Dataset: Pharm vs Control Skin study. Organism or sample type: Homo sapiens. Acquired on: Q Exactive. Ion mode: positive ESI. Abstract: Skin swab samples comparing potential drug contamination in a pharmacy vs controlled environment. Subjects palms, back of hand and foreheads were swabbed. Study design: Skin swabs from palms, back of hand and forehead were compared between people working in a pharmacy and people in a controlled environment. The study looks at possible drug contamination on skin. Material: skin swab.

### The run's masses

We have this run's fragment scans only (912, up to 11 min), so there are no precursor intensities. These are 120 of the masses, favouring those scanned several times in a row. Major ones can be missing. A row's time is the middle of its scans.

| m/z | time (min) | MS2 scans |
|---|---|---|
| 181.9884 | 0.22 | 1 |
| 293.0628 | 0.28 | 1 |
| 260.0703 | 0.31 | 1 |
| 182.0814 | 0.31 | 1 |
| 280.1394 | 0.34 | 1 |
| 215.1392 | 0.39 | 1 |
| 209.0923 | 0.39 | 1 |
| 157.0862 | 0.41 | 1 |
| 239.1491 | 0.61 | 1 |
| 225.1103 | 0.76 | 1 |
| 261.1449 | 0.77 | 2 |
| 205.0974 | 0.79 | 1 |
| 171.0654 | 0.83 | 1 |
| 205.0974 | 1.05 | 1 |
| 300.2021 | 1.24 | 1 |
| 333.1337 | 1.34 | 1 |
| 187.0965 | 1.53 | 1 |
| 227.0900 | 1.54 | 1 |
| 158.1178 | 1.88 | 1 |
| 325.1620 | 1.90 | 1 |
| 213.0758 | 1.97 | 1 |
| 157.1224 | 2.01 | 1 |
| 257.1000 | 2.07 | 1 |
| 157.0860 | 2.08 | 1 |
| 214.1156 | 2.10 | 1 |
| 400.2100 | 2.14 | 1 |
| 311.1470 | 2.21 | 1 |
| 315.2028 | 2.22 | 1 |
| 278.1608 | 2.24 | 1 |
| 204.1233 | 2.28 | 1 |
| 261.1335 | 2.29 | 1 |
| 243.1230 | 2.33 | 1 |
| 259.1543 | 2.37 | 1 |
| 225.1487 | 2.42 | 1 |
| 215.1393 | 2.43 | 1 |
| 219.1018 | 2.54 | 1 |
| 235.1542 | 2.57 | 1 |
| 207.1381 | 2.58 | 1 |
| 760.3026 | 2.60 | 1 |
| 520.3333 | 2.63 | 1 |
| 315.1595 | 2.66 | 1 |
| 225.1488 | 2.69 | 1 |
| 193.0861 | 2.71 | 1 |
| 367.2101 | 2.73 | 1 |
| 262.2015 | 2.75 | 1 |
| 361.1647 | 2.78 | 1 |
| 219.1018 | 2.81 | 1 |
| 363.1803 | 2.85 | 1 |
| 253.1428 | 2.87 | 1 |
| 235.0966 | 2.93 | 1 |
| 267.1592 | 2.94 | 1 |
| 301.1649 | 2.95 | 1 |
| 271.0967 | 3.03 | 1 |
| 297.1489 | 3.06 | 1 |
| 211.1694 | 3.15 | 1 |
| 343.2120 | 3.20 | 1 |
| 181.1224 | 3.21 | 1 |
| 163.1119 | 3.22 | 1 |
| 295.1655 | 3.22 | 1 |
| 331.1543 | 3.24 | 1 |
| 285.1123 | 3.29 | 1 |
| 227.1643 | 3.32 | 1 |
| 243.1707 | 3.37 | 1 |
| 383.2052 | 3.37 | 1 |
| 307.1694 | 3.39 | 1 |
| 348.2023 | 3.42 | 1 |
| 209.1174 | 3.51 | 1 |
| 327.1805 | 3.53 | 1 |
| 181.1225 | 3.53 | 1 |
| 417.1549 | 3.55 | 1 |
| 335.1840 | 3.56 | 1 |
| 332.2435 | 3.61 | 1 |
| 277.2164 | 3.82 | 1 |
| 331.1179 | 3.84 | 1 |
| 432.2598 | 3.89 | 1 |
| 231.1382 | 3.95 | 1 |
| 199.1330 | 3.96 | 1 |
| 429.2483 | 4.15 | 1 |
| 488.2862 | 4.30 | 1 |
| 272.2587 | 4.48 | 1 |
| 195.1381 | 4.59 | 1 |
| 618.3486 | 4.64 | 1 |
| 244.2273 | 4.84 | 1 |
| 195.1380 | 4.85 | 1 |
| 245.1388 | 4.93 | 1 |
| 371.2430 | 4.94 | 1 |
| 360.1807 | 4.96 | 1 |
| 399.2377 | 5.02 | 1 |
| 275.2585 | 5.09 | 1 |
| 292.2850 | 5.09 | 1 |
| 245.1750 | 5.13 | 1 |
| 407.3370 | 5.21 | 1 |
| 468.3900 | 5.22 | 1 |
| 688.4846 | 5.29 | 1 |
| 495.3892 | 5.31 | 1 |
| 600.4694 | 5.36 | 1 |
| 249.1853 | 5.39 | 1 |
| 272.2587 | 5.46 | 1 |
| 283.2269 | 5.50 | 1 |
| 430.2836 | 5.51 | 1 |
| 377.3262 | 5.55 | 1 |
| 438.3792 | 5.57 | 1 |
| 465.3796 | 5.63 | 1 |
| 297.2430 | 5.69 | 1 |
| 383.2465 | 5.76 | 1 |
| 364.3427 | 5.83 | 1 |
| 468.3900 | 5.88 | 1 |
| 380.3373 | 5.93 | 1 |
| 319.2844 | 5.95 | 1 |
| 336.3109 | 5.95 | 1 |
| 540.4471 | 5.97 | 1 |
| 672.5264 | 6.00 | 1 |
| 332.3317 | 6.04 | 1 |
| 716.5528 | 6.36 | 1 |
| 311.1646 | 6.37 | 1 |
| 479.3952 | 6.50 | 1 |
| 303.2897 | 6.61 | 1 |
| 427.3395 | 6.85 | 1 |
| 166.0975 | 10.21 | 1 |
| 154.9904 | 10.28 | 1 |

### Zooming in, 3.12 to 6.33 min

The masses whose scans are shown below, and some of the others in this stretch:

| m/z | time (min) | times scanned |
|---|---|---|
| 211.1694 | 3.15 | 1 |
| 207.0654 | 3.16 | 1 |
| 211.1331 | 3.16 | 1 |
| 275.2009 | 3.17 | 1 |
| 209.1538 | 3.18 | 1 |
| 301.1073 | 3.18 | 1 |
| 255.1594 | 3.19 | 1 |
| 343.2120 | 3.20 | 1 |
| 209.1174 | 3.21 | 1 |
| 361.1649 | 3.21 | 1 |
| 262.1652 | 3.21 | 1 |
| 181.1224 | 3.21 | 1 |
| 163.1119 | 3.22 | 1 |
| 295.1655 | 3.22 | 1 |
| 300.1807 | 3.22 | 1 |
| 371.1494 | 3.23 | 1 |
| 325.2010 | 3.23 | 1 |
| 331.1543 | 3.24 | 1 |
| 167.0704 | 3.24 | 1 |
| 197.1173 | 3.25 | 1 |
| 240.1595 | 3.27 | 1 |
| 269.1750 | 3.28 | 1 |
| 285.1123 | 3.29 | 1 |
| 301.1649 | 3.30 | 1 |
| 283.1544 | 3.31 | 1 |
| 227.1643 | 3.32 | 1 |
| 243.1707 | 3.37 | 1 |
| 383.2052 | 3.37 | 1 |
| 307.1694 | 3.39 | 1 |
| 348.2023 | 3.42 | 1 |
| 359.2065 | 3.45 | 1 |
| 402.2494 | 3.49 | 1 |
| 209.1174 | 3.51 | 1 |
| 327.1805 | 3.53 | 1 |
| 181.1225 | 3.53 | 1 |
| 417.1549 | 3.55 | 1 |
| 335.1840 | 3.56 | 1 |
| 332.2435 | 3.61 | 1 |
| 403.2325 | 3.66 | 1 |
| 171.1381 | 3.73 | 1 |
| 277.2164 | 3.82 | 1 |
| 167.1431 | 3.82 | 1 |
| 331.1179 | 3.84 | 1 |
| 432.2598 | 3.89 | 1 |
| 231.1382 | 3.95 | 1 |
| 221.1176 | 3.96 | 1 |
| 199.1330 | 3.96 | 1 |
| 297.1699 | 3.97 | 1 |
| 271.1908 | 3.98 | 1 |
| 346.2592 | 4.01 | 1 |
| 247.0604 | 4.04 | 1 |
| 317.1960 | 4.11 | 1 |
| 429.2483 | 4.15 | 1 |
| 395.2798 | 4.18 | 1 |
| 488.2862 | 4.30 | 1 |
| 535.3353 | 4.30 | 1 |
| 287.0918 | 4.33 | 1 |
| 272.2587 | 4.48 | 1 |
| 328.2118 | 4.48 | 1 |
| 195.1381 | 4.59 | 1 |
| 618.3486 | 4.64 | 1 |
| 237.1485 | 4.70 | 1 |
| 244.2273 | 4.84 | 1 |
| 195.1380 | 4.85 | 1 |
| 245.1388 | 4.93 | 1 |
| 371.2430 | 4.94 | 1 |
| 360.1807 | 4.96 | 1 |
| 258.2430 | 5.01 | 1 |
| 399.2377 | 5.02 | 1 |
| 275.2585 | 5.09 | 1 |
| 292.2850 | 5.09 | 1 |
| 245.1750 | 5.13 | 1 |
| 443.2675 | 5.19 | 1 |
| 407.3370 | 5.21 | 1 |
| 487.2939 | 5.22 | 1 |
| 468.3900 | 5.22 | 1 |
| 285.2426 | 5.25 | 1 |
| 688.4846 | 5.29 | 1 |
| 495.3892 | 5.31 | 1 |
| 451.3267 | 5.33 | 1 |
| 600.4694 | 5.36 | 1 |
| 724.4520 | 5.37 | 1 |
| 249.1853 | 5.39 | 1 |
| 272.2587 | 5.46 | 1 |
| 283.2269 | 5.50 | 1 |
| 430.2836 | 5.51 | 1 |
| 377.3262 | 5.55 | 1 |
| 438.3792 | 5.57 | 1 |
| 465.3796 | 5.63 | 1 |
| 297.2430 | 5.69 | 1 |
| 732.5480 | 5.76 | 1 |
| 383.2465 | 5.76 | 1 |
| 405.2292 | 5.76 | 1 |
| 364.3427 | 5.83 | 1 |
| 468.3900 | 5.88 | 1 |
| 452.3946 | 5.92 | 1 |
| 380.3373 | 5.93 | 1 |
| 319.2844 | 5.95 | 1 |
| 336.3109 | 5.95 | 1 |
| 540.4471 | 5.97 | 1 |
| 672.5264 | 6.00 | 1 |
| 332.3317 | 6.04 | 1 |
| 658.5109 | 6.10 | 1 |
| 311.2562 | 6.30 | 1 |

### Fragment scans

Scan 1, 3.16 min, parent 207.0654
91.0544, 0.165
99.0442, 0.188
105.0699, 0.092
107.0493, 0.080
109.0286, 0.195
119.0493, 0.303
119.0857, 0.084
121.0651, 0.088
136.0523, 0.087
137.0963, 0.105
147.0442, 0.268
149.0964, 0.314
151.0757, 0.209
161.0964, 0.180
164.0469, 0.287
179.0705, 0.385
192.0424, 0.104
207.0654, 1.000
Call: The ion is C11H11O4+. Estimated probability 1.00.
Peak assignments: 207.0654: C11H11O4+ precursor | 192.0424: C10H8O4+• | 179.0705: C10H11O3+ | 164.0469: C9H8O3+• | 151.0757: C9H11O2+ | 147.0442: C9H7O2+ | 136.0523: C8H8O2+• | 121.0651: C8H9O+ | 119.0857: C9H11+ | 119.0493: C8H7O+ | 109.0286: C6H5O2+ | 107.0493: C7H7O+ | 105.0699: C8H9+ | 99.0442: C5H7O2+ | 91.0544: C7H7+

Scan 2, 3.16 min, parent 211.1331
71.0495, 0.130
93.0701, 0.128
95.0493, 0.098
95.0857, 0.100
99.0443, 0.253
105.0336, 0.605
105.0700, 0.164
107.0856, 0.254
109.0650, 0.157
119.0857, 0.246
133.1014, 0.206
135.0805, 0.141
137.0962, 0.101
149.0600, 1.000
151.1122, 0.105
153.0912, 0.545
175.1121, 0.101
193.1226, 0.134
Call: The ion is C12H19O3+. Estimated probability 1.00.
Peak assignments: 193.1226: C12H17O2+ | 175.1121: C12H15O+ | 153.0912: C9H13O2+ | 151.1122: C10H15O+ | 149.0600: C9H9O2+ | 137.0962: C9H13O+ | 135.0805: C9H11O+ | 133.1014: C10H13+ | 119.0857: C9H11+ | 109.0650: C7H9O+ | 107.0856: C8H11+ | 105.0700: C8H9+ | 105.0336: C7H5O+ | 99.0443: C5H7O2+ | 95.0857: C7H11+ | 95.0493: C6H7O+ | 93.0701: C7H9+ | 71.0495: C4H7O+

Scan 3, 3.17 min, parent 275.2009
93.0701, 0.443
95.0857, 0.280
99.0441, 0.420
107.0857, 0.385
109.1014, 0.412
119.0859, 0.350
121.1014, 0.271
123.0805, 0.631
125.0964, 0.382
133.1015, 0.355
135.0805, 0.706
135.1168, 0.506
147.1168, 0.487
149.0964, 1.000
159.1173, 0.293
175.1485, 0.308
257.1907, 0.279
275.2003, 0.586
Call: The ion is C18H27O2+. Estimated probability 1.00.
Peak assignments: 275.2003: C18H27O2+ precursor | 257.1907: C18H25O+ | 175.1485: C13H19+ | 159.1173: C12H15+ | 149.0964: C10H13O+ | 147.1168: C11H15+ | 135.1168: C10H15+ | 135.0805: C9H11O+ | 133.1015: C10H13+ | 125.0964: C8H13O+ | 123.0805: C8H11O+ | 121.1014: C9H13+ | 119.0859: C9H11+ | 109.1014: C8H13+ | 107.0857: C8H11+ | 99.0441: C5H7O2+ | 95.0857: C7H11+ | 93.0701: C7H9+

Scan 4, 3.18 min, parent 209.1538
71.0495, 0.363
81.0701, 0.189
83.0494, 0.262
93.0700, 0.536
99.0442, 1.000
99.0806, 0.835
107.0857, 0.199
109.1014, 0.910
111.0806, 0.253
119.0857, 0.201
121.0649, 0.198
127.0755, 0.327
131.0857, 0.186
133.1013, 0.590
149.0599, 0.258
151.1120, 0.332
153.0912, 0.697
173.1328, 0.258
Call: The ion is C13H21O2+. Possibly formed in the source. Estimated probability 1.00.
Peak assignments: 173.1328: C13H17+ | 153.0912: C9H13O2+ | 151.1120: C10H15O+ | 133.1013: C10H13+ | 131.0857: C10H11+ | 127.0755: C7H11O2+ | 121.0649: C8H9O+ | 119.0857: C9H11+ | 111.0806: C7H11O+ | 109.1014: C8H13+ | 107.0857: C8H11+ | 99.0806: C6H11O+ | 99.0442: C5H7O2+ | 93.0700: C7H9+ | 83.0494: C5H7O+ | 81.0701: C6H9+ | 71.0495: C4H7O+

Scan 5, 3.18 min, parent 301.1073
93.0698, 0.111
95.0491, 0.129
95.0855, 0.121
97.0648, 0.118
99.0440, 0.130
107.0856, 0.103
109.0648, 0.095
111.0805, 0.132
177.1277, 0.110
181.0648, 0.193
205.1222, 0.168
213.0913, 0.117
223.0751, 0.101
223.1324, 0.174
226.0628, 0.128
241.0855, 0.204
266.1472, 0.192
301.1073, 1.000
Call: The ion is C17H17O5+. Estimated probability 0.97.
Peak assignments: 301.1073: C17H17O5+ precursor | 241.0855: C15H13O3+ | 226.0628: C14H10O3+• | 223.0751: C15H11O2+ | 213.0913: C14H13O2+ | 181.0648: C13H9O+ | 111.0805: C7H11O+ | 109.0648: C7H9O+ | 107.0856: C8H11+ | 99.0440: C5H7O2+ | 97.0648: C6H9O+ | 95.0855: C7H11+ | 95.0491: C6H7O+ | 93.0698: C7H9+

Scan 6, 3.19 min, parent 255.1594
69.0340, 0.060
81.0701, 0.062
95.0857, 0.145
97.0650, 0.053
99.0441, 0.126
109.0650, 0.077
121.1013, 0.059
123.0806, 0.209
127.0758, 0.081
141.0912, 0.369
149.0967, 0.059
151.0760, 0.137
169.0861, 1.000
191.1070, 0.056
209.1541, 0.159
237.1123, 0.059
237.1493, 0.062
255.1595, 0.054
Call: The ion is C14H23O4+. Estimated probability 1.00.
Peak assignments: 255.1595: C14H23O4+ precursor | 237.1493: C14H21O3+ | 209.1541: C13H21O2+ | 191.1070: C12H15O2+ | 169.0861: C9H13O3+ | 151.0760: C9H11O2+ | 149.0967: C10H13O+ | 141.0912: C8H13O2+ | 127.0758: C7H11O2+ | 123.0806: C8H11O+ | 121.1013: C9H13+ | 109.0650: C7H9O+ | 99.0441: C5H7O2+ | 97.0650: C6H9O+ | 95.0857: C7H11+ | 81.0701: C6H9+ | 69.0340: C4H5O+

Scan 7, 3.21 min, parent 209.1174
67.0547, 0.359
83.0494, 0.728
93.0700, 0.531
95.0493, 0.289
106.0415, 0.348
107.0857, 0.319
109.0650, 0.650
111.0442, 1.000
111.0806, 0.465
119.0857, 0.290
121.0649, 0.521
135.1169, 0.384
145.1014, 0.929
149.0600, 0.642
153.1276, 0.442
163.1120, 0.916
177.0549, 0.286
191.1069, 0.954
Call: The ion is C12H17O3+. Possibly formed in the source. Estimated probability 1.00.
Peak assignments: 191.1069: C12H15O2+ | 163.1120: C11H15O+ | 153.1276: C10H17O+ | 149.0600: C9H9O2+ | 145.1014: C11H13+ | 135.1169: C10H15+ | 121.0649: C8H9O+ | 119.0857: C9H11+ | 111.0806: C7H11O+ | 111.0442: C6H7O2+ | 109.0650: C7H9O+ | 107.0857: C8H11+ | 106.0415: C7H6O+• | 95.0493: C6H7O+ | 93.0700: C7H9+ | 83.0494: C5H7O+ | 67.0547: C5H7+

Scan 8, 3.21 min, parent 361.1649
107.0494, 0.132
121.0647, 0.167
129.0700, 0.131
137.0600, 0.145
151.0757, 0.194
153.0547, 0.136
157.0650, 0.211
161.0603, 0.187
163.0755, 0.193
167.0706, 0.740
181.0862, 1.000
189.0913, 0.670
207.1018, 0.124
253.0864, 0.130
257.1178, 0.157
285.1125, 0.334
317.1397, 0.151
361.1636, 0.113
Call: The ion is C20H25O6+. Estimated probability 1.00.
Peak assignments: 361.1636: C20H25O6+ precursor | 317.1397: C18H21O5+ | 285.1125: C17H17O4+ | 257.1178: C16H17O3+ | 207.1018: C12H15O3+ | 189.0913: C12H13O2+ | 181.0862: C10H13O3+ | 167.0706: C9H11O3+ | 163.0755: C10H11O2+ | 161.0603: C10H9O2+ | 157.0650: C11H9O+ | 153.0547: C8H9O3+ | 151.0757: C9H11O2+ | 137.0600: C8H9O2+ | 129.0700: C10H9+ | 121.0647: C8H9O+ | 107.0494: C7H7O+

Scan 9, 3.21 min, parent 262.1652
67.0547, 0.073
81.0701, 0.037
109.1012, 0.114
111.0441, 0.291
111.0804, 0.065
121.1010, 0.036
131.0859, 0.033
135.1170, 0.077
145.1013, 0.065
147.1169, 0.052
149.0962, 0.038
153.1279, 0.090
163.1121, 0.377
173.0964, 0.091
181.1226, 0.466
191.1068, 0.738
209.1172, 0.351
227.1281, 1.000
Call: Ion C12H24NO5+, likely [M+NH4]+ of C12H20O5; structure open. Estimated probability 0.98.
Peak assignments: 227.1281: C12H19O4+ | 209.1172: C12H17O3+ | 191.1068: C12H15O2+ | 181.1226: C11H17O2+ | 173.0964: C12H13O+ | 163.1121: C11H15O+ | 153.1279: C10H17O+ | 147.1169: C11H15+ | 145.1013: C11H13+ | 135.1170: C10H15+ | 111.0804: C7H11O+ | 111.0441: C6H7O2+ | 109.1012: C8H13+ | 67.0547: C5H7+

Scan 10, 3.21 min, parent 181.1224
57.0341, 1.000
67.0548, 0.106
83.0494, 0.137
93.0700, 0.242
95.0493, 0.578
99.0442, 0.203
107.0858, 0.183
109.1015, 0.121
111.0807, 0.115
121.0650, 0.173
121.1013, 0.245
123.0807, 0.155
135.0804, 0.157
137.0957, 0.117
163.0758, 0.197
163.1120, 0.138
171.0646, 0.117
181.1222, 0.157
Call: The ion is C11H17O2+. Possibly formed in the source. Estimated probability 0.99.
Peak assignments: 181.1222: C11H17O2+ precursor | 163.1120: C11H15O+ | 137.0957: C9H13O+ | 135.0804: C9H11O+ | 123.0807: C8H11O+ | 121.1013: C9H13+ | 121.0650: C8H9O+ | 111.0807: C7H11O+ | 109.1015: C8H13+ | 107.0858: C8H11+ | 99.0442: C5H7O2+ | 95.0493: C6H7O+ | 93.0700: C7H9+ | 83.0494: C5H7O+ | 67.0548: C5H7+ | 57.0341: C3H5O+

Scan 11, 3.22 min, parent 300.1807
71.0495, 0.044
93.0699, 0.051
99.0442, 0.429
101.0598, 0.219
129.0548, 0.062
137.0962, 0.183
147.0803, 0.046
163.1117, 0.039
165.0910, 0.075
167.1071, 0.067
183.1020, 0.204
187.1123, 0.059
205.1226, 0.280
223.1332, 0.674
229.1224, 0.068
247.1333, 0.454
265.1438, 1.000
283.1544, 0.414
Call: Ion C15H26NO5+, likely [M+NH4]+ of C15H22O5; structure open. Estimated probability 0.99.
Structure candidates for C15H22O5 [M+NH4]+, most likely first: 0.13 2,5,8,11,14-Pentadecanepentone, CC(=O)CCC(=O)CCC(=O)CCC(=O)CCC(C)=O | 0.87 something else
Peak assignments: 283.1544: C15H23O5+ | 265.1438: C15H21O4+ | 247.1333: C15H19O3+ | 229.1224: C15H17O2+ | 223.1332: C13H19O3+ | 205.1226: C13H17O2+ | 187.1123: C13H15O+ | 183.1020: C10H15O3+ | 167.1071: C10H15O2+ | 165.0910: C10H13O2+ | 147.0803: C10H11O+ | 137.0962: C9H13O+ | 129.0548: C6H9O3+ | 101.0598: C5H9O2+ | 99.0442: C5H7O2+ | 93.0699: C7H9+ | 71.0495: C4H7O+

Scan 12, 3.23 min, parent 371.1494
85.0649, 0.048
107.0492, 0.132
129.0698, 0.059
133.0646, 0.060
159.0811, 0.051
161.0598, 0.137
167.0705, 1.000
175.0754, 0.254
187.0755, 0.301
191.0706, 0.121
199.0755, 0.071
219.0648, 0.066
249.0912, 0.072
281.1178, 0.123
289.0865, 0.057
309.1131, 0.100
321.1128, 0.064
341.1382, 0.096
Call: Ion formula probably C21H23O6+. Estimated probability 0.88.
Peak assignments: 341.1382: C20H21O5+ | 321.1128: C20H17O4+ | 309.1131: C19H17O4+ | 289.0865: C19H13O3+ | 281.1178: C18H17O3+ | 249.0912: C17H13O2+ | 219.0648: C12H11O4+ | 199.0755: C13H11O2+ | 191.0706: C11H11O3+ | 187.0755: C12H11O2+ | 175.0754: C11H11O2+ | 167.0705: C9H11O3+ | 161.0598: C10H9O2+ | 159.0811: C11H11O+ | 133.0646: C9H9O+ | 129.0698: C10H9+ | 107.0492: C7H7O+ | 85.0649: C5H9O+

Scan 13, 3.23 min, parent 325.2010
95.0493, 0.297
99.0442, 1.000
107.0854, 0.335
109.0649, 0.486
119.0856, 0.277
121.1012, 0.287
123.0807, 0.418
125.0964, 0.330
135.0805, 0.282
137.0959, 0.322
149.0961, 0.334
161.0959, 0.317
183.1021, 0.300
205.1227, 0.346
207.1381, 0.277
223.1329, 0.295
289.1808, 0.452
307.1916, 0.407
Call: Ion formula probably C18H29O5+. Estimated probability 0.88.
Peak assignments: 307.1916: C18H27O4+ | 289.1808: C18H25O3+ | 223.1329: C13H19O3+ | 207.1381: C13H19O2+ | 205.1227: C13H17O2+ | 183.1021: C10H15O3+ | 161.0959: C11H13O+ | 149.0961: C10H13O+ | 137.0959: C9H13O+ | 135.0805: C9H11O+ | 125.0964: C8H13O+ | 123.0807: C8H11O+ | 121.1012: C9H13+ | 119.0856: C9H11+ | 109.0649: C7H9O+ | 107.0854: C8H11+ | 99.0442: C5H7O2+ | 95.0493: C6H7O+

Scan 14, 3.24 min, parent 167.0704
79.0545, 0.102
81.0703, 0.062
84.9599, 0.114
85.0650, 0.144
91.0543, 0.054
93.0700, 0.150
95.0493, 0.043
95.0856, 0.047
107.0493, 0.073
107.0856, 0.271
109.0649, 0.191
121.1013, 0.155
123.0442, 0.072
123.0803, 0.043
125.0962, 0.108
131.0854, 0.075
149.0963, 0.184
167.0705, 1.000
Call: The ion is C9H11O3+. Possibly formed in the source. Estimated probability 1.00.
Peak assignments: 167.0705: C9H11O3+ precursor | 123.0803: C8H11O+ | 123.0442: C7H7O2+ | 109.0649: C7H9O+ | 107.0493: C7H7O+ | 95.0856: C7H11+ | 95.0493: C6H7O+ | 93.0700: C7H9+ | 91.0543: C7H7+ | 85.0650: C5H9O+ | 81.0703: C6H9+ | 79.0545: C6H7+

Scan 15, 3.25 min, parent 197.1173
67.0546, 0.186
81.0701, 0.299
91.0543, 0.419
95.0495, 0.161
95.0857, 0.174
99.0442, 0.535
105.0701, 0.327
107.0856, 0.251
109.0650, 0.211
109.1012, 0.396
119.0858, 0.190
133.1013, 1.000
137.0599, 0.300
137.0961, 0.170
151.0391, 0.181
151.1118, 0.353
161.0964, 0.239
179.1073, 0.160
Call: The ion is C11H17O3+. Estimated probability 1.00.
Structure candidates for C11H16O3 [M+H]+, most likely first: 0.26 Loliolide, CC1(C)CC(O)CC2(C)OC(=O)C=C12 | 0.04 1-oxacyclododec-9-ene-2,12-dione, O=C1CC=CCCCCCCC(=O)O1 | 0.70 something else
Peak assignments: 179.1073: C11H15O2+ | 161.0964: C11H13O+ | 151.1118: C10H15O+ | 137.0961: C9H13O+ | 137.0599: C8H9O2+ | 133.1013: C10H13+ | 119.0858: C9H11+ | 109.1012: C8H13+ | 109.0650: C7H9O+ | 107.0856: C8H11+ | 105.0701: C8H9+ | 99.0442: C5H7O2+ | 95.0857: C7H11+ | 95.0495: C6H7O+ | 91.0543: C7H7+ | 81.0701: C6H9+ | 67.0546: C5H7+

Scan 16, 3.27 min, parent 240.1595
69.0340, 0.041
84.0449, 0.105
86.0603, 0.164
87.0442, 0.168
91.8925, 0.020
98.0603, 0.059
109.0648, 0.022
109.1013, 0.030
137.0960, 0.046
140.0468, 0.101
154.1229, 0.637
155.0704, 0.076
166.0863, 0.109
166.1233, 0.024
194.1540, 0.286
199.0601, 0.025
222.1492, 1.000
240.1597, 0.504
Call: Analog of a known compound (O=C(O)CCCNCCCc1ccccc1); mass difference +18.0106, +H2O. Ion formula C13H22NO3+. Treat the relationship as a lead only.
Peak assignments: 240.1597: C13H22NO3+ precursor | 222.1492: C13H20NO2+ | 154.1229: C9H16NO+ | 137.0960: C9H13O+ | 109.0648: C7H9O+ | 98.0603: C5H8NO+ | 87.0442: C4H7O2+ | 86.0603: C4H8NO+

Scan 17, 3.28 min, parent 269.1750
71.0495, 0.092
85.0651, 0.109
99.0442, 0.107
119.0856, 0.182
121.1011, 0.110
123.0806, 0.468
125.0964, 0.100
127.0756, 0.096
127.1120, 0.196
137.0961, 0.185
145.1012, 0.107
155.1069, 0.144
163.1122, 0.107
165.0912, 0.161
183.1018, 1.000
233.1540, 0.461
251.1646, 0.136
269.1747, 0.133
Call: The ion is C15H25O4+. Estimated probability 1.00.
Peak assignments: 269.1747: C15H25O4+ precursor | 251.1646: C15H23O3+ | 233.1540: C15H21O2+ | 183.1018: C10H15O3+ | 165.0912: C10H13O2+ | 163.1122: C11H15O+ | 155.1069: C9H15O2+ | 145.1012: C11H13+ | 137.0961: C9H13O+ | 127.1120: C8H15O+ | 127.0756: C7H11O2+ | 125.0964: C8H13O+ | 123.0806: C8H11O+ | 121.1011: C9H13+ | 119.0856: C9H11+ | 99.0442: C5H7O2+ | 85.0651: C5H9O+ | 71.0495: C4H7O+

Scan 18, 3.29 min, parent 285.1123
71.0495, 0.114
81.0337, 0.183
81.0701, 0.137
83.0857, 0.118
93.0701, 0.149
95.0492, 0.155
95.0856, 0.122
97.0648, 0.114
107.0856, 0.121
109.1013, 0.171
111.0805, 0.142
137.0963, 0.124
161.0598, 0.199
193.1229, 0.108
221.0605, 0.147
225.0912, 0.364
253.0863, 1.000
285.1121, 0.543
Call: The ion is C17H17O4+. Estimated probability 1.00.
Peak assignments: 285.1121: C17H17O4+ precursor | 253.0863: C16H13O3+ | 225.0912: C15H13O2+ | 221.0605: C15H9O2+ | 161.0598: C10H9O2+ | 137.0963: C9H13O+ | 111.0805: C7H11O+ | 107.0856: C8H11+ | 97.0648: C6H9O+ | 95.0856: C7H11+ | 95.0492: C6H7O+ | 93.0701: C7H9+ | 83.0857: C6H11+ | 81.0701: C6H9+ | 81.0337: C5H5O+ | 71.0495: C4H7O+

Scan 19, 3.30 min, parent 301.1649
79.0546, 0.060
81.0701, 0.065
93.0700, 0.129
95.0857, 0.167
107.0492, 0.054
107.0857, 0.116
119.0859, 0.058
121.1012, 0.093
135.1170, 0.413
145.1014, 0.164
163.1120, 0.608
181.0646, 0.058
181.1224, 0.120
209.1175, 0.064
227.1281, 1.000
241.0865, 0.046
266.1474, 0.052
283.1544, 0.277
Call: Ion C15H25O6+, likely [M+H]+ of C15H24O6; structure open. Estimated probability 0.75.
Peak assignments: 283.1544: C15H23O5+ | 227.1281: C12H19O4+ | 209.1175: C12H17O3+ | 181.1224: C11H17O2+ | 163.1120: C11H15O+ | 145.1014: C11H13+ | 135.1170: C10H15+ | 121.1012: C9H13+ | 119.0859: C9H11+ | 107.0857: C8H11+ | 107.0492: C7H7O+ | 95.0857: C7H11+ | 93.0700: C7H9+ | 81.0701: C6H9+ | 79.0546: C6H7+

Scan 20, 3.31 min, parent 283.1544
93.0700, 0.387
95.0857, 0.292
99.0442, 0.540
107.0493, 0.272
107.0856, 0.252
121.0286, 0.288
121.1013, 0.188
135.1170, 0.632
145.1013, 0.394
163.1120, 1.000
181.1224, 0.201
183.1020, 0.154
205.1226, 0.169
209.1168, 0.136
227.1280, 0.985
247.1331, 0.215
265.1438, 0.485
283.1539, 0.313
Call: The ion is C15H23O5+. Estimated probability 1.00.
Peak assignments: 283.1539: C15H23O5+ precursor | 265.1438: C15H21O4+ | 247.1331: C15H19O3+ | 227.1280: C12H19O4+ | 209.1168: C12H17O3+ | 205.1226: C13H17O2+ | 183.1020: C10H15O3+ | 181.1224: C11H17O2+ | 163.1120: C11H15O+ | 145.1013: C11H13+ | 135.1170: C10H15+ | 121.1013: C9H13+ | 121.0286: C7H5O2+ | 107.0856: C8H11+ | 107.0493: C7H7O+ | 99.0442: C5H7O2+ | 95.0857: C7H11+ | 93.0700: C7H9+

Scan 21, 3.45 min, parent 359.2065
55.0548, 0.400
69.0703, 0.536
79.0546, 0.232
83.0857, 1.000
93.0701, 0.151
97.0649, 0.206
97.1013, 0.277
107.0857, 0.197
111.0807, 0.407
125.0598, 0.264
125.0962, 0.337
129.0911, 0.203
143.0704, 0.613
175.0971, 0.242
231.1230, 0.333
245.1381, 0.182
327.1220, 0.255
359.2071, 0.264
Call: Ion formula probably C18H31O7+. Estimated probability 0.57.
Peak assignments: 359.2071: C18H31O7+ precursor | 245.1381: C12H21O5+ | 231.1230: C11H19O5+ | 175.0971: C8H15O4+ | 143.0704: C7H11O3+ | 129.0911: C7H13O2+ | 125.0962: C8H13O+ | 125.0598: C7H9O2+ | 111.0807: C7H11O+ | 107.0857: C8H11+ | 97.1013: C7H13+ | 97.0649: C6H9O+ | 93.0701: C7H9+ | 83.0857: C6H11+ | 79.0546: C6H7+ | 69.0703: C5H9+ | 55.0548: C4H7+

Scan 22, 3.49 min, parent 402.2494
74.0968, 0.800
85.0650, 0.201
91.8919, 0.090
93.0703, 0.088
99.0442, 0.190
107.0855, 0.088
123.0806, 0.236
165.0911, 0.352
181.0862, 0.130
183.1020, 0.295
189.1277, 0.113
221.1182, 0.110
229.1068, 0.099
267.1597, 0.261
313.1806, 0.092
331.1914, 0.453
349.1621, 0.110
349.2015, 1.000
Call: The ion is C20H36NO7+. Estimated probability 0.96.
Peak assignments: 349.2015: C20H29O5+ | 331.1914: C20H27O4+ | 313.1806: C20H25O3+ | 267.1597: C15H23O4+ | 229.1068: C11H17O5+ | 221.1182: C13H17O3+ | 189.1277: C13H17O+ | 183.1020: C10H15O3+ | 181.0862: C10H13O3+ | 165.0911: C10H13O2+ | 123.0806: C8H11O+ | 107.0855: C8H11+ | 99.0442: C5H7O2+ | 93.0703: C7H9+ | 85.0650: C5H9O+

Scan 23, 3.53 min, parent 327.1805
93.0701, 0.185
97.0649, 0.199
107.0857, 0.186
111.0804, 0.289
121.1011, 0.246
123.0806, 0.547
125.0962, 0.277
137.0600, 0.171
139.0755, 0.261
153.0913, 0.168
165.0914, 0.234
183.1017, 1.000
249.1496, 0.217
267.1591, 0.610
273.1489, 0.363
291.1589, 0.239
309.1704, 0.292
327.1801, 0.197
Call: The ion is C17H27O6+. Estimated probability 0.94.
Peak assignments: 327.1801: C17H27O6+ precursor | 309.1704: C17H25O5+ | 291.1589: C17H23O4+ | 273.1489: C17H21O3+ | 267.1591: C15H23O4+ | 249.1496: C15H21O3+ | 183.1017: C10H15O3+ | 165.0914: C10H13O2+ | 153.0913: C9H13O2+ | 139.0755: C8H11O2+ | 137.0600: C8H9O2+ | 125.0962: C8H13O+ | 123.0806: C8H11O+ | 121.1011: C9H13+ | 111.0804: C7H11O+ | 107.0857: C8H11+ | 97.0649: C6H9O+ | 93.0701: C7H9+

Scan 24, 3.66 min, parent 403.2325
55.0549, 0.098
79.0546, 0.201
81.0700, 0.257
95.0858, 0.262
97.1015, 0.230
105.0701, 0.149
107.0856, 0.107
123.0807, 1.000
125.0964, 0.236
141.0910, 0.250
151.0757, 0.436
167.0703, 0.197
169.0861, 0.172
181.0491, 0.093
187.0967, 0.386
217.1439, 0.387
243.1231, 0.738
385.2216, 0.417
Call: Ion C20H35O8+; neutral C20H34O8, RDBE 4; structure open.
Peak assignments: 385.2216: C20H33O7+ | 243.1231: C12H19O5+ | 217.1439: C11H21O4+ | 187.0967: C9H15O4+ | 181.0491: C9H9O4+ | 169.0861: C9H13O3+ | 167.0703: C9H11O3+ | 151.0757: C9H11O2+ | 141.0910: C8H13O2+ | 125.0964: C8H13O+ | 123.0807: C8H11O+ | 107.0856: C8H11+ | 105.0701: C8H9+ | 97.1015: C7H13+ | 95.0858: C7H11+ | 81.0700: C6H9+ | 79.0546: C6H7+ | 55.0549: C4H7+

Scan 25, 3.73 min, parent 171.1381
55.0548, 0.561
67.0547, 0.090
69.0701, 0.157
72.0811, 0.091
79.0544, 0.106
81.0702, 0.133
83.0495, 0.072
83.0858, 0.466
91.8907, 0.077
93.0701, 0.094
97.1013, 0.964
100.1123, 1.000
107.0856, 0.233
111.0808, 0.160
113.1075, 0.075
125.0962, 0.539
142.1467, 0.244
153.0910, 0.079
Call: The ion is C10H19O2+. Estimated probability 1.00.
Peak assignments: 125.0962: C8H13O+ | 111.0808: C7H11O+ | 107.0856: C8H11+ | 97.1013: C7H13+ | 93.0701: C7H9+ | 83.0858: C6H11+ | 83.0495: C5H7O+ | 81.0702: C6H9+ | 79.0544: C6H7+ | 69.0701: C5H9+ | 67.0547: C5H7+ | 55.0548: C4H7+

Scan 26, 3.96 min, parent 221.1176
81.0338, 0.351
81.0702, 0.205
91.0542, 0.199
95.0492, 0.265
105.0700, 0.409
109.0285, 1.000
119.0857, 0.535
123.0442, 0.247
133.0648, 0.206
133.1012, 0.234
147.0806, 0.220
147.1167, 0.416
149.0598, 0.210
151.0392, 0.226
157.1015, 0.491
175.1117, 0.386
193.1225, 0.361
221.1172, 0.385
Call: The ion is C13H17O3+. Estimated probability 1.00.
Structure candidates for C13H18O4 [M+H-H2O]+, most likely first: 0.37 8-(5-formylfuran-2-yl)octanoic acid, O=Cc1ccc(CCCCCCCC(=O)O)o1 | 0.63 something else
Peak assignments: 221.1172: C13H17O3+ precursor | 193.1225: C12H17O2+ | 175.1117: C12H15O+ | 157.1015: C12H13+ | 151.0392: C8H7O3+ | 149.0598: C9H9O2+ | 147.1167: C11H15+ | 147.0806: C10H11O+ | 133.1012: C10H13+ | 133.0648: C9H9O+ | 123.0442: C7H7O2+ | 119.0857: C9H11+ | 109.0285: C6H5O2+ | 105.0700: C8H9+ | 95.0492: C6H7O+ | 91.0542: C7H7+ | 81.0702: C6H9+ | 81.0338: C5H5O+

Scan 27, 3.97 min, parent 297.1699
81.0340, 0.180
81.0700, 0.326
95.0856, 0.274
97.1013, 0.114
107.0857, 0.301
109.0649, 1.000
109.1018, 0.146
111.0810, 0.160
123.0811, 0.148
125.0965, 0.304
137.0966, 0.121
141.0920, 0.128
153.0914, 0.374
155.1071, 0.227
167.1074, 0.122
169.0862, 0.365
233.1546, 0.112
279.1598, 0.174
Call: The ion is C16H25O5+. Estimated probability 0.97.
Peak assignments: 279.1598: C16H23O4+ | 233.1546: C15H21O2+ | 169.0862: C9H13O3+ | 167.1074: C10H15O2+ | 155.1071: C9H15O2+ | 153.0914: C9H13O2+ | 141.0920: C8H13O2+ | 137.0966: C9H13O+ | 125.0965: C8H13O+ | 123.0811: C8H11O+ | 111.0810: C7H11O+ | 109.1018: C8H13+ | 109.0649: C7H9O+ | 107.0857: C8H11+ | 97.1013: C7H13+ | 95.0856: C7H11+ | 81.0700: C6H9+ | 81.0340: C5H5O+

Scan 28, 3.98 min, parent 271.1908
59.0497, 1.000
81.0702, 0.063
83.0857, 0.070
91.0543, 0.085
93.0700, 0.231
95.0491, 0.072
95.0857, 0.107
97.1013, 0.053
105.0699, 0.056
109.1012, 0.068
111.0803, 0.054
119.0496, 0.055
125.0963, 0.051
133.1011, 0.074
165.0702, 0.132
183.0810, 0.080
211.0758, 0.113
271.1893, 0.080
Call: The ion is C15H27O4+. Estimated probability 0.99.
Peak assignments: 271.1893: C15H27O4+ precursor | 133.1011: C10H13+ | 125.0963: C8H13O+ | 119.0496: C8H7O+ | 111.0803: C7H11O+ | 109.1012: C8H13+ | 105.0699: C8H9+ | 97.1013: C7H13+ | 95.0857: C7H11+ | 95.0491: C6H7O+ | 93.0700: C7H9+ | 91.0543: C7H7+ | 83.0857: C6H11+ | 81.0702: C6H9+ | 59.0497: C3H7O+

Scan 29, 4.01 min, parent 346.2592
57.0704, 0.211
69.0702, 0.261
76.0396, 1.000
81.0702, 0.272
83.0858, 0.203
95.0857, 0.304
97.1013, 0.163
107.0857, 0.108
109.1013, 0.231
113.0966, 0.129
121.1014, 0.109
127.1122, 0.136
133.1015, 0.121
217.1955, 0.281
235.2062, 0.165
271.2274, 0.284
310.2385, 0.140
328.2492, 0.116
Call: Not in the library, but it fragments like 3-hydroxyhexadecanoyl glycine (CCCCCCCCCCCCCC(O)CC(=O)NCC(=O)O) offset by +15.9949 = +O. That gives C18H35NO5 ([M+H]+). The link is tentative.
Peak assignments: 328.2492: C18H34NO4+ | 235.2062: C16H27O+ | 127.1122: C8H15O+ | 121.1014: C9H13+ | 113.0966: C7H13O+ | 109.1013: C8H13+ | 107.0857: C8H11+ | 97.1013: C7H13+ | 95.0857: C7H11+ | 83.0858: C6H11+ | 81.0702: C6H9+ | 76.0396: C2H6NO2+ | 69.0702: C5H9+ | 57.0704: C4H9+

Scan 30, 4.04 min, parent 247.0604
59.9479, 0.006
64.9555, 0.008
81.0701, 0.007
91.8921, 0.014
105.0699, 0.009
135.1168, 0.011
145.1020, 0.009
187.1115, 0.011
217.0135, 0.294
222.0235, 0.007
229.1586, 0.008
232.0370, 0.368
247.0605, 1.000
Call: [M+H]+ of C13H10O5, probably Isopimpinellin, COc1c2ccoc2c(OC)c2oc(=O)ccc12. Estimated probability 0.73. Likely class: Coumarins and derivatives.
Structure candidates for C13H10O5 [M+H]+, most likely first: 0.73 Isopimpinellin, COc1c2ccoc2c(OC)c2oc(=O)ccc12 | 0.03 3,4-dimethoxyfuro[3,2-g]chromen-7-one, COc1coc2cc3oc(=O)ccc3c(OC)c12 | 0.03 4,9-dimethoxyfuro[3,2-g]chromen-5-one, COc1c2occc2c(OC)c2c(=O)ccoc12 | 0.21 something else
Peak assignments: 247.0605: C13H11O5+ precursor | 232.0370: C12H8O5+•

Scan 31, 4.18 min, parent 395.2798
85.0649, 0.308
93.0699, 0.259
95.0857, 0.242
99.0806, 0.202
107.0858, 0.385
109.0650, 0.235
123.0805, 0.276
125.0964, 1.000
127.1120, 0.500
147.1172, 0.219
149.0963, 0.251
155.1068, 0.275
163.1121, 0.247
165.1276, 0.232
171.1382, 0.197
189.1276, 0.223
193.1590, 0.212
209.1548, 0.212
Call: The ion is C23H39O5+. Estimated probability 0.98.
Peak assignments: 209.1548: C13H21O2+ | 193.1590: C13H21O+ | 189.1276: C13H17O+ | 171.1382: C10H19O2+ | 165.1276: C11H17O+ | 163.1121: C11H15O+ | 155.1068: C9H15O2+ | 149.0963: C10H13O+ | 147.1172: C11H15+ | 127.1120: C8H15O+ | 125.0964: C8H13O+ | 123.0805: C8H11O+ | 109.0650: C7H9O+ | 107.0858: C8H11+ | 99.0806: C6H11O+ | 95.0857: C7H11+ | 93.0699: C7H9+ | 85.0649: C5H9O+

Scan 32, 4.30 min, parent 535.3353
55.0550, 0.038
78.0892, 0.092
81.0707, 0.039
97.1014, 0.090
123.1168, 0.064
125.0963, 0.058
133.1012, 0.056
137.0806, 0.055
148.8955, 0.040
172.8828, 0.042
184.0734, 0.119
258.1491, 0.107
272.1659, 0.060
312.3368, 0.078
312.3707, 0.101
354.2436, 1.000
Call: Low-mass fragments fit 133.1012 C10H13+, 125.0963 C8H13O+, 123.1168 C9H15+, 97.1014 C7H13+.

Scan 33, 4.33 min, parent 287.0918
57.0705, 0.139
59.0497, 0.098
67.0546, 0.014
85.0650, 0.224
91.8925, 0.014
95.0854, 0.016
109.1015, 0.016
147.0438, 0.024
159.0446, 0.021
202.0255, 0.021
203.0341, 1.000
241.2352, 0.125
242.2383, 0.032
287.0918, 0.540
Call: [M+H]+ of C16H14O5, probably Oxypeucedanin, CC1(C)OC1COc1c2ccoc2cc2oc(=O)ccc12. Estimated probability 0.82. Likely class: Coumarins and derivatives.
Structure candidates for C16H14O5 [M+H]+, most likely first: 0.82 Oxypeucedanin, CC1(C)OC1COc1c2ccoc2cc2oc(=O)ccc12 | 0.03 Pabulenol, C=C(C)C(O)COc1c2ccoc2cc2oc(=O)ccc12 | 0.15 something else
Peak assignments: 287.0918: C16H15O5+ precursor | 203.0341: C11H7O4+ (piece *Oc1c2ccoc2cc2oc(=O)ccc12) | 85.0650: C5H9O+ (piece *CC1OC1(C)C) | 59.0497: C3H7O+ | 57.0705: C4H9+

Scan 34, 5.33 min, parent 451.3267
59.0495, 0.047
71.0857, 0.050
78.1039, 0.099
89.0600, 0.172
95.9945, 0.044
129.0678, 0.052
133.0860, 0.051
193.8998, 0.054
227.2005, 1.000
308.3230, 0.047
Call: Ranked ion formulas (unconfirmed): C23H47O8+ 0.78. The first would be C23H46O8 as [M+H]+. If C23H47O8+: fragments: 227.2005 C14H27O2+, 133.0860 C6H13O3+, 89.0600 C4H9O2+, 71.0857 C5H11+, 59.0495 C3H7O+.

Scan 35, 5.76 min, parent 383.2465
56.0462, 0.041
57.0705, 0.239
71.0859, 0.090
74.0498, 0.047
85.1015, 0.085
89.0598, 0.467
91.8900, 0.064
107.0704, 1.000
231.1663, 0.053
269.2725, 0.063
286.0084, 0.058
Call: [M+H]+ of C18H38O6S; a weak lead is 2-(2-tetradecoxyethoxy)ethyl hydrogen sulfate, CCCCCCCCCCCCCCOCCOCCOS(=O)(=O)O or something close to it. Estimated probability 0.65. Likely class: Organic sulfuric acids and derivatives.
Peak assignments: 107.0704: C4H11O3+ | 89.0598: C4H9O2+ | 85.1015: C6H13+ | 71.0859: C5H11+ | 57.0705: C4H9+

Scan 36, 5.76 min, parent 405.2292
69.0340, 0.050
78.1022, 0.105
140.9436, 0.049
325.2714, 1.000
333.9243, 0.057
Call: Comes out with scan 35, and together they fit one molecule, C18H38O6S, as [M+H]+ there and [M+Na]+ here. [M+Na]+ of C18H38O6S; a weak lead is 2-(2-tetradecoxyethoxy)ethyl hydrogen sulfate, CCCCCCCCCCCCCCOCCOCCOS(=O)(=O)O or something close to it. Estimated probability 0.60. Likely class: Organic sulfuric acids and derivatives. This ion alone may not settle the call.
Peak assignments: 325.2714: C18H38NaO3+ | 69.0340: C4H5O+

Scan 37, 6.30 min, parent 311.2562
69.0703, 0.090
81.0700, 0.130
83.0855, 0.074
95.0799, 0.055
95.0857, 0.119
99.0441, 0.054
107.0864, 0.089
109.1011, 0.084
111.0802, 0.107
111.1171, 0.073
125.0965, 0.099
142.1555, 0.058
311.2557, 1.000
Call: Ion C17H36NaO3+, likely [M+Na]+ of C17H36O3; structure open. This ion alone may not settle the call. Estimated probability 0.87.
Peak assignments: 311.2557: C17H36NaO3+ precursor | 125.0965: C8H13O+ | 111.1171: C8H15+ | 111.0802: C7H11O+ | 109.1011: C8H13+ | 107.0864: C8H11+ | 95.0857: C7H11+ | 83.0855: C6H11+ | 81.0700: C6H9+ | 69.0703: C5H9+

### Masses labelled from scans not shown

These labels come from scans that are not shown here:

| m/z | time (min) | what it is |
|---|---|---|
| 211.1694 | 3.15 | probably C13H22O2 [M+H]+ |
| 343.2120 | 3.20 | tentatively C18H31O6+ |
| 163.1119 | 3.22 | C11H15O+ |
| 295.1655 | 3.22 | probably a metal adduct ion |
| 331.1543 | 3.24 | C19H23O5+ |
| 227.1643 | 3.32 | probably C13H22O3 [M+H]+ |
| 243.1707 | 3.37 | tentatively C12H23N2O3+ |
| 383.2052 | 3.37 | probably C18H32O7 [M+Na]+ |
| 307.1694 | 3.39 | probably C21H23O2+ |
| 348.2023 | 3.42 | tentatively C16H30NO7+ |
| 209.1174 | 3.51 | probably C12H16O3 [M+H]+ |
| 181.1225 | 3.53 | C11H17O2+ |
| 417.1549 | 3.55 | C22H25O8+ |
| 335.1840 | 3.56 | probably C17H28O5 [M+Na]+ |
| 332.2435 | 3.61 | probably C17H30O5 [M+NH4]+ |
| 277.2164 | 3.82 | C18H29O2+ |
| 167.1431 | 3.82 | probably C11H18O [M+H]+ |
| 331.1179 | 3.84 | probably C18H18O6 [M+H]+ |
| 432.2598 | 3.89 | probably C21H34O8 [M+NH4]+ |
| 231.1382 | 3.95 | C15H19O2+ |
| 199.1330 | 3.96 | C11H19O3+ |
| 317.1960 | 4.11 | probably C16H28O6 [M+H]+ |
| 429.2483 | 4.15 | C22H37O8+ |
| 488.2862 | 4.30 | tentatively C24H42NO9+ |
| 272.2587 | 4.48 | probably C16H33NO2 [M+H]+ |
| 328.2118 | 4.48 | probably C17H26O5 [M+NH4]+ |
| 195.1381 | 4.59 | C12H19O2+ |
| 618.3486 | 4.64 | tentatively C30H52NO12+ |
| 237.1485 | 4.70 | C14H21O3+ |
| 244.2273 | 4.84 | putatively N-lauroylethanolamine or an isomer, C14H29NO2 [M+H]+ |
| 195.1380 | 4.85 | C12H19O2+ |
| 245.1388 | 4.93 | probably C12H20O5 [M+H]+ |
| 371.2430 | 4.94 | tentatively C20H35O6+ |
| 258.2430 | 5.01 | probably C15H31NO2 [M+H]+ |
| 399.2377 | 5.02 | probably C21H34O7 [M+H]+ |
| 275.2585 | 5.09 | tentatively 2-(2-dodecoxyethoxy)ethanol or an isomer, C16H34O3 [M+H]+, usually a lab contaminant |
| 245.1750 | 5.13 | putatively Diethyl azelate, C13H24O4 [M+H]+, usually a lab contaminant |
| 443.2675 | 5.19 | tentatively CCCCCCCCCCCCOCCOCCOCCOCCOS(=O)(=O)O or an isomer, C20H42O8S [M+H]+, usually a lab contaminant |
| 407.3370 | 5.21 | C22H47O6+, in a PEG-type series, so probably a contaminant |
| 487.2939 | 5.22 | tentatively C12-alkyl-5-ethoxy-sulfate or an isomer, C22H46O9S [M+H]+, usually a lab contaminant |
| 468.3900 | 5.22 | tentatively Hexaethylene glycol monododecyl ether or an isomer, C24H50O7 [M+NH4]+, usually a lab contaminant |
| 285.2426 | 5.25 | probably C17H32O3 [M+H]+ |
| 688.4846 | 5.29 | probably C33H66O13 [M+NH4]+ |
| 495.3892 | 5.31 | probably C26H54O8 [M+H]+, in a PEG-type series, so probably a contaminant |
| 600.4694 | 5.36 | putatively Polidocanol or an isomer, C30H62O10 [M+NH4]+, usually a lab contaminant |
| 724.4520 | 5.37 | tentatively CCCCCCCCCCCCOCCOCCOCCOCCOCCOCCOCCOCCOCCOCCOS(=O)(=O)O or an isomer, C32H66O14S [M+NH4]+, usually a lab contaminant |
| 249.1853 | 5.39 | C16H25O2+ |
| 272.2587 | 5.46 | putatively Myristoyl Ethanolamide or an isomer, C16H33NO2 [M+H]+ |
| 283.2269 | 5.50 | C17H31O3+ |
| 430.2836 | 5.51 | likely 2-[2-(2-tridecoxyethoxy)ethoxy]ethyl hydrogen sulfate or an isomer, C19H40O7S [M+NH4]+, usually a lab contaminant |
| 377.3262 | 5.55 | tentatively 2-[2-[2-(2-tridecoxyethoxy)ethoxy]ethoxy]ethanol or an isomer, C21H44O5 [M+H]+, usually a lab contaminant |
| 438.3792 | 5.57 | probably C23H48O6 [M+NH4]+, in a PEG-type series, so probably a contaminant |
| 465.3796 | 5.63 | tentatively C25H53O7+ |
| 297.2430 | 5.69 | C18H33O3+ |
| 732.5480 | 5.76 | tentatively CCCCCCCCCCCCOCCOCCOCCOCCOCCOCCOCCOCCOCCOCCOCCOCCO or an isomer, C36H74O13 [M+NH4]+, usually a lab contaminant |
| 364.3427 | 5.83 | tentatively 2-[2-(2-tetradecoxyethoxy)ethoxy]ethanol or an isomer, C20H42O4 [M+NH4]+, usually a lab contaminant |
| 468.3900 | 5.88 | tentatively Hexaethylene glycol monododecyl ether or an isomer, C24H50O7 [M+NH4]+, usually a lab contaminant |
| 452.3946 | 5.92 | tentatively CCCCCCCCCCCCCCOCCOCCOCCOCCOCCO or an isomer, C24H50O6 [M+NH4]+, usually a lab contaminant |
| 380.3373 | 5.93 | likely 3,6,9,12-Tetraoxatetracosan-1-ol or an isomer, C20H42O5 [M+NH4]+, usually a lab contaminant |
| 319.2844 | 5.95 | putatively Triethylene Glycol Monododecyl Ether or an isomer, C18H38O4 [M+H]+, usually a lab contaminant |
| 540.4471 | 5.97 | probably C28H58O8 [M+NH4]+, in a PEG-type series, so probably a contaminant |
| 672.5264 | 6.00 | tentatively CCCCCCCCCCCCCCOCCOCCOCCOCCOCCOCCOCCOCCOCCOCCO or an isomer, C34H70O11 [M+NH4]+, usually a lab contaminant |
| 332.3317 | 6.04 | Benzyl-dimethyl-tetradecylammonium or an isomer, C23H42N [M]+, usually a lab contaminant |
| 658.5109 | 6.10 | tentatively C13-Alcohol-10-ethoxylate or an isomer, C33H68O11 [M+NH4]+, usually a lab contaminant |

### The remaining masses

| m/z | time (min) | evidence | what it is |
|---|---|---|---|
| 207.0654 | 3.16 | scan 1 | C11H11O4+ |
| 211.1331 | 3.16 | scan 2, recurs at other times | C12H19O3+ (perhaps background, or a peak's tail) |
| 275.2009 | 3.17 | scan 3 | C18H27O2+ |
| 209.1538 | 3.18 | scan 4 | C13H21O2+ |
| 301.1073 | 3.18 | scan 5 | C17H17O5+ |
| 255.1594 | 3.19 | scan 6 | C14H23O4+ |
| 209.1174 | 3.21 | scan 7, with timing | probably [M+H-2H2O]+ of the molecule that gives 262.1652 (C12H20O5) |
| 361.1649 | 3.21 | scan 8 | C20H25O6+ |
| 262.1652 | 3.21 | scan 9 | probably C12H20O5 [M+NH4]+ |
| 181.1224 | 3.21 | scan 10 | C11H17O2+ |
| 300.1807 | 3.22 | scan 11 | probably C15H22O5 [M+NH4]+ |
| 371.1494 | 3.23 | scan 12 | tentatively C21H23O6+ |
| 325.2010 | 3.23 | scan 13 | tentatively C18H29O5+ |
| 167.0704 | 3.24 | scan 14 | C9H11O3+ |
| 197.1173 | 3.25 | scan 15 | C11H17O3+ |
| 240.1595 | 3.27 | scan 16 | C13H22NO3+ |
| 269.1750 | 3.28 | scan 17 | C15H25O4+ |
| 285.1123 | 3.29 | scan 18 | C17H17O4+ |
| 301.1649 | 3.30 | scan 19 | probably C15H24O6 [M+H]+ |
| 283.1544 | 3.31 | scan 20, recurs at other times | C15H23O5+ (perhaps background, or a peak's tail) |
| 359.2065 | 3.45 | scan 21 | tentatively C18H31O7+ |
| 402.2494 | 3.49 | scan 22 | C20H36NO7+ |
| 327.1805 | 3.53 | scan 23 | C17H27O6+ |
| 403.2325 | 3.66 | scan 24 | C20H35O8+ |
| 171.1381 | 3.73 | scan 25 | C10H19O2+ |
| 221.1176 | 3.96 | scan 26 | C13H17O3+ |
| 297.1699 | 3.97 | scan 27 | C16H25O5+ |
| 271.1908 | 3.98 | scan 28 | C15H27O4+ |
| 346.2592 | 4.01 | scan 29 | probably C18H35NO5 [M+H]+ |
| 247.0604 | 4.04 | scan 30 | likely Isopimpinellin, C13H10O5 [M+H]+ |
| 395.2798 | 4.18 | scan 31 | C23H39O5+ |
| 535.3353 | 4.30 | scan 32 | unknown |
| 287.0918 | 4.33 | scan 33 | likely Oxypeucedanin, C16H14O5 [M+H]+ |
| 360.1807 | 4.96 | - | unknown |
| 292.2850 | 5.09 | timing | probably [M+NH4]+ of the molecule that gives 275.2585 (tentatively 2-(2-dodecoxyethoxy)ethanol or an isomer), usually a lab contaminant |
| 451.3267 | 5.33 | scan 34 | unknown |
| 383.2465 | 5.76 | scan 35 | tentatively 2-(2-tetradecoxyethoxy)ethyl hydrogen sulfate or an isomer, C18H38O6S [M+H]+, usually a lab contaminant |
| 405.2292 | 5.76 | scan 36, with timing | probably [M+Na]+ of the molecule that gives 383.2465 (C18H38O6S), usually a lab contaminant |
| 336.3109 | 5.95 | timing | probably [M+NH4]+ of the molecule that gives 319.2844 (putatively Triethylene Glycol Monododecyl Ether or an isomer), usually a lab contaminant |
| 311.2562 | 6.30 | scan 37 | probably C17H36O3 [M+Na]+ |

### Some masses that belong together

- At 3.21 min, 2 masses probably come from one molecule, C12H20O5: 262.1652 [M+NH4]+ and 209.1174 [M+H-2H2O]+.
- At 5.09 min, 2 masses probably come from one molecule, tentatively 2-(2-dodecoxyethoxy)ethanol or an isomer (C16H34O3), usually a lab contaminant: 275.2585 [M+H]+ and 292.2850 [M+NH4]+.
- At 5.76 min, 2 masses probably come from one molecule, tentatively 2-(2-tetradecoxyethoxy)ethyl hydrogen sulfate or an isomer (C18H38O6S), usually a lab contaminant: 383.2465 [M+H]+ and 405.2292 [M+Na]+.
- At 5.95 min, 2 masses probably come from one molecule, putatively Triethylene Glycol Monododecyl Ether or an isomer (C18H38O4), usually a lab contaminant: 319.2844 [M+H]+ and 336.3109 [M+NH4]+.